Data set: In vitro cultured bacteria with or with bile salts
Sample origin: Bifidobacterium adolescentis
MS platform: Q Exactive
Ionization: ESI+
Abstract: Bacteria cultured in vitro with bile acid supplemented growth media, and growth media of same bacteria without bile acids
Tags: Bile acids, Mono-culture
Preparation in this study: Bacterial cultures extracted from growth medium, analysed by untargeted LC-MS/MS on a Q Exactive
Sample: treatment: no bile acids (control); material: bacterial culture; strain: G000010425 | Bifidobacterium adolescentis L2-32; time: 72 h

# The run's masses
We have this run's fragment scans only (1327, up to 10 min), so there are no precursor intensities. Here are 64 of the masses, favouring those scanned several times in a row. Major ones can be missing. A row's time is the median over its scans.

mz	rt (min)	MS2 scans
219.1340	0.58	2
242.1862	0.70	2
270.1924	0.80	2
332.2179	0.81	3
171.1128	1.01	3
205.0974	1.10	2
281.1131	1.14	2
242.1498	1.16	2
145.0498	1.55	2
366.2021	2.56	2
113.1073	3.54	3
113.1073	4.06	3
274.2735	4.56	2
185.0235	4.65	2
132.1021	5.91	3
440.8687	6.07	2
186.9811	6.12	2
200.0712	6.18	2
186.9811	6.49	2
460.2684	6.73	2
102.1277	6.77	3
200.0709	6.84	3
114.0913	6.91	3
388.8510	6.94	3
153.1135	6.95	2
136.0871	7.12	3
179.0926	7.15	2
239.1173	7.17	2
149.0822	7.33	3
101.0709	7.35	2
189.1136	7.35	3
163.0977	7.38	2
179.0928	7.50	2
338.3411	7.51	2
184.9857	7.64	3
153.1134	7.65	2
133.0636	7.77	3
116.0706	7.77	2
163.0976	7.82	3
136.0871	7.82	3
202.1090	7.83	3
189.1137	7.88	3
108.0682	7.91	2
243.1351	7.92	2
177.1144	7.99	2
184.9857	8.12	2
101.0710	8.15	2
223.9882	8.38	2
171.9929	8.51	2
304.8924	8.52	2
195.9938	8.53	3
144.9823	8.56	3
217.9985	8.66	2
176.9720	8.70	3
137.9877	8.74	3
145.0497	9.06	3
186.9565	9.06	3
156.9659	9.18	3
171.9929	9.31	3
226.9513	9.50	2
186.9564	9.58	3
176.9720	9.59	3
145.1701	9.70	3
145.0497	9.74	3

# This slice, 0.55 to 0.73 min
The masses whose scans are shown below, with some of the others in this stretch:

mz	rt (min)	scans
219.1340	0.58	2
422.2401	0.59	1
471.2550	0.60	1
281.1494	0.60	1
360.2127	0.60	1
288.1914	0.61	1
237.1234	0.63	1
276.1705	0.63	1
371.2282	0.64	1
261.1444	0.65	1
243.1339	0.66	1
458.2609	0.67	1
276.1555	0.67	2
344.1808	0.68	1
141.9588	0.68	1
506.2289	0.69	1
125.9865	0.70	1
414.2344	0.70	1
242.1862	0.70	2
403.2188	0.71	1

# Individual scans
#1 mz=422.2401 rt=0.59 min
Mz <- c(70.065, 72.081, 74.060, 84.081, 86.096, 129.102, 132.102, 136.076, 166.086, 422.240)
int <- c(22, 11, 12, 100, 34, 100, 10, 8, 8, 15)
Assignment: Likely formula C20H31N5O5 ([M+H]+, ion C20H32N5O5+).
Peaks:
422.240: C20H32N5O5+ precursor
166.086: C9H12NO2+
136.076: C8H10NO+
132.102: C6H14NO2+
129.102: C6H13N2O+
86.096: C5H12N+
84.081: C5H10N+
74.060: C3H8NO+
72.081: C4H10N+
70.065: C4H8N+

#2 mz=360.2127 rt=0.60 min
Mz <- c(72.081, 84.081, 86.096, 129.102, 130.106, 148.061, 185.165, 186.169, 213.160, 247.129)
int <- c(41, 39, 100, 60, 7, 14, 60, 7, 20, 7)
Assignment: Likely formula C16H29N3O6 ([M+H]+, ion C16H30N3O6+). Likely class: Polypeptides.
Chance of each structure for C16H29N3O6 [M+H]+:
Val-Ile-Glu, CCC(C)C(NC(=O)C(N)C(C)C)C(=O)NC(CCC(=O)O)C(=O)O 0.06
Leu-Val-Glu, CC(C)CC(N)C(=O)NC(C(=O)NC(CCC(=O)O)C(=O)O)C(C)C 0.04
Ile-Val-Glu, CCC(C)C(N)C(=O)NC(C(=O)NC(CCC(=O)O)C(=O)O)C(C)C 0.04
something else 0.86
Peaks:
247.129: C10H19N2O5+
213.160: C11H21N2O2+
185.165: C10H21N2O+
148.061: C5H10NO4+
129.102: C6H13N2O+
86.096: C5H12N+
84.081: C5H10N+
72.081: C4H10N+

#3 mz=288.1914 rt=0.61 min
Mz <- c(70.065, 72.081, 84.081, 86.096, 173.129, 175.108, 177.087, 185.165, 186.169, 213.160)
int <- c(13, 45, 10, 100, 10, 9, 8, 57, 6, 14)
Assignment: [M+H]+ of C13H25N3O4; a weak lead is Ile-Val-Gly, CCC(C)C(N)C(=O)NC(C(=O)NCC(=O)O)C(C)C or something close to it. Likely class: Polypeptides.
Chance of each structure for C13H25N3O4 [M+H]+:
Ile-Val-Gly, CCC(C)C(N)C(=O)NC(C(=O)NCC(=O)O)C(C)C 0.43
Val-Ile-Gly, CCC(C)C(NC(=O)C(N)C(C)C)C(=O)NCC(=O)O 0.04
something else 0.53
Peaks:
213.160: C11H21N2O2+
185.165: C10H21N2O+
177.087: C6H13N2O4+
175.108: C7H15N2O3+
173.129: C8H17N2O2+
86.096: C5H12N+
84.081: C5H10N+
72.081: C4H10N+
70.065: C4H8N+

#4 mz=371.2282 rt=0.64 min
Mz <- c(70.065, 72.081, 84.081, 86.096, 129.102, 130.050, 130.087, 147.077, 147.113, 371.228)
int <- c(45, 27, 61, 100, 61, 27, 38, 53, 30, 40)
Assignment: Ion formula probably C17H31N4O5+.
Peaks:
371.228: C17H31N4O5+ precursor
147.113: C6H15N2O2+
147.077: C5H11N2O3+
130.087: C6H12NO2+
130.050: C5H8NO3+
129.102: C6H13N2O+
86.096: C5H12N+
84.081: C5H10N+
72.081: C4H10N+
70.065: C4H8N+

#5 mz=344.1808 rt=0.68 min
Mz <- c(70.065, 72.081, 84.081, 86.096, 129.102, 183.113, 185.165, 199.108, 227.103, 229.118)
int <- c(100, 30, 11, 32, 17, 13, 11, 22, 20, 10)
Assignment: [M+H]+ of C15H25N3O6; probably Pro-Glu-Val, CC(C)C(NC(=O)C(CCC(=O)O)NC(=O)C1CCCN1)C(=O)O or a near isomer.
Peaks:
229.118: C10H17N2O4+
227.103: C10H15N2O4+
199.108: C9H15N2O3+
185.165: C10H21N2O+
183.113: C9H15N2O2+
129.102: C6H13N2O+
86.096: C5H12N+
84.081: C5H10N+
72.081: C4H10N+
70.065: C4H8N+

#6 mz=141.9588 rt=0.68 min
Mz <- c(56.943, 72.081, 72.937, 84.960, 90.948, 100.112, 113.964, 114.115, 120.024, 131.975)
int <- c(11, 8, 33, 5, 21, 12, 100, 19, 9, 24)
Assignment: Likely inorganic or metal-containing ion.

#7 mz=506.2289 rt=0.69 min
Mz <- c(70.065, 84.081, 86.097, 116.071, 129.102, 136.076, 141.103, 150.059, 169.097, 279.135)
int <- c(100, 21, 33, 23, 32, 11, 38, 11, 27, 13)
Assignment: Likely formula C20H35N5O8S ([M+H]+, ion C20H36N5O8S+).
Chance of each structure for C20H35N5O8S [M+H]+:
CSCCC(NC(=O)C(NC(=O)C(CO)NC(=O)C1CCCN1C(=O)C(C)N)C(C)O)C(=O)O (in silico) 0.19
something else 0.81
Peaks:
279.135: C14H19N2O4+
169.097: C8H13N2O2+
150.059: C5H12NO2S+
141.103: C7H13N2O+
136.076: C8H10NO+
129.102: C6H13N2O+
116.071: C5H10NO2+
86.097: C5H12N+
84.081: C5H10N+
70.065: C4H8N+

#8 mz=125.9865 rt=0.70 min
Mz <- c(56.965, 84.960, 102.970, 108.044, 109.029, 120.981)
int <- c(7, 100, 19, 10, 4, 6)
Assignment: Probably not a sample metabolite as such: calcium adduct ion, CaC3H4NO2+.

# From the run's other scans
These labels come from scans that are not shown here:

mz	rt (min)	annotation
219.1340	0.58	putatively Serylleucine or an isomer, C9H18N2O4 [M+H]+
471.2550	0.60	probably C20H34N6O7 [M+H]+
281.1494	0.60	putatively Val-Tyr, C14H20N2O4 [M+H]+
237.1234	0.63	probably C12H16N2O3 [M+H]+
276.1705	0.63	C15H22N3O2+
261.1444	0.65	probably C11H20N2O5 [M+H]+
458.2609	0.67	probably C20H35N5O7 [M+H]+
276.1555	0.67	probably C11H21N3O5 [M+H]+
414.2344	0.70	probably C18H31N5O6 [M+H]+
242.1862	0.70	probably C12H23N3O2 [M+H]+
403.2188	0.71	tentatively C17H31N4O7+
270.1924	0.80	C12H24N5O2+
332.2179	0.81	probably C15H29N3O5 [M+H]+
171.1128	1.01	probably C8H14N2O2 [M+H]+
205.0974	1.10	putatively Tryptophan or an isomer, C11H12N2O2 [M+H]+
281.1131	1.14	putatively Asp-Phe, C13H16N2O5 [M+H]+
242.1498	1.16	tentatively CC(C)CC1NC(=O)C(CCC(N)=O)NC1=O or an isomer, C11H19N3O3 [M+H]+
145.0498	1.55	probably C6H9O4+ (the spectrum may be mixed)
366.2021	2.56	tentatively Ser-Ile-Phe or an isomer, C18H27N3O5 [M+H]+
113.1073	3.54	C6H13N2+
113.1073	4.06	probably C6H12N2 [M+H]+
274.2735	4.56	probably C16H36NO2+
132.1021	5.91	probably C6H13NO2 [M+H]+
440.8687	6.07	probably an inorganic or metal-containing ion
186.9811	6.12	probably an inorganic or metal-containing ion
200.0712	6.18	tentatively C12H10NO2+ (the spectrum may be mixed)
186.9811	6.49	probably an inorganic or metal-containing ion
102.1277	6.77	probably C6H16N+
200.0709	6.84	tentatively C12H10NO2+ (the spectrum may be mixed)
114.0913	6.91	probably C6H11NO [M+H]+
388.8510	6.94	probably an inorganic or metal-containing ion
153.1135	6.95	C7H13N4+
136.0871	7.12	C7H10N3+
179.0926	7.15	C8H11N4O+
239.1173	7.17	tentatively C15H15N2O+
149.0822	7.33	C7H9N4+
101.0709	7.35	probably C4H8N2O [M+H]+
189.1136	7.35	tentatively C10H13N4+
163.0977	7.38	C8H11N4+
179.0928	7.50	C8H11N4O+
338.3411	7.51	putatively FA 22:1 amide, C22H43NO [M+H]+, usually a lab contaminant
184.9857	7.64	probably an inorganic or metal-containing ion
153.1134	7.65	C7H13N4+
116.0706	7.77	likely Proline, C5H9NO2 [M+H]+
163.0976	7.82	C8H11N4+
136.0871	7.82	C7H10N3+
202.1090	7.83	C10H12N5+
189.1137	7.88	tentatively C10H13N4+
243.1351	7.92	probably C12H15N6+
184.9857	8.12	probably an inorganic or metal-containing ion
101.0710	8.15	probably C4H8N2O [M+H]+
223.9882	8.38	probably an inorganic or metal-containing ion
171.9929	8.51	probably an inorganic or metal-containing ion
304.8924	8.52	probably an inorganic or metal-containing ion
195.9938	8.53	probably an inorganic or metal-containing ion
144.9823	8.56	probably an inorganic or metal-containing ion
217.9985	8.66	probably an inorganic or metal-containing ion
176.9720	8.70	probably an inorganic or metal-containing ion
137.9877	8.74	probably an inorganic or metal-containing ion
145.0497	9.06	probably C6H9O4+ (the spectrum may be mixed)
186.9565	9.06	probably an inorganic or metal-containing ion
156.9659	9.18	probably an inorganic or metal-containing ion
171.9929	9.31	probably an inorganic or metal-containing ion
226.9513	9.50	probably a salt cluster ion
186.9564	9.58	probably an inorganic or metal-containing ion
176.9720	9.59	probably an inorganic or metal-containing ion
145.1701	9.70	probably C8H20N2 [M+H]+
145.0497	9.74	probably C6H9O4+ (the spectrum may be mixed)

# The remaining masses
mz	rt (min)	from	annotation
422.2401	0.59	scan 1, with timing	probably [M+H-2H2O]+ of the molecule that gives 458.2609 (C20H35N5O7)
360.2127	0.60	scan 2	probably C16H29N3O6 [M+H]+
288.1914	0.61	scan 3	tentatively Ile-Val-Gly or an isomer, C13H25N3O4 [M+H]+
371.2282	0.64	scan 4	tentatively C17H31N4O5+
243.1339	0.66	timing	probably [M+H-H2O]+ of the molecule that gives 261.1444 (C11H20N2O5)
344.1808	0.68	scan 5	likely Pro-Glu-Val or an isomer, C15H25N3O6 [M+H]+
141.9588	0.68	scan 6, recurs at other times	probably an inorganic or metal-containing ion (perhaps background, or a peak's tail)
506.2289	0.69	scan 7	probably C20H35N5O8S [M+H]+
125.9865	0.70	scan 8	probably a calcium adduct ion
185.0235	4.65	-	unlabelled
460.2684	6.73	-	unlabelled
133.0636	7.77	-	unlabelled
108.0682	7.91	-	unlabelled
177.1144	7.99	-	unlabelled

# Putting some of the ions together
- At 0.65 min, 2 masses probably come from one molecule, C11H20N2O5: 261.1444 [M+H]+ and 243.1339 [M+H-H2O]+.
- At 0.67 min, 2 masses probably come from one molecule, C20H35N5O7: 458.2609 [M+H]+ and 422.2401 [M+H-2H2O]+.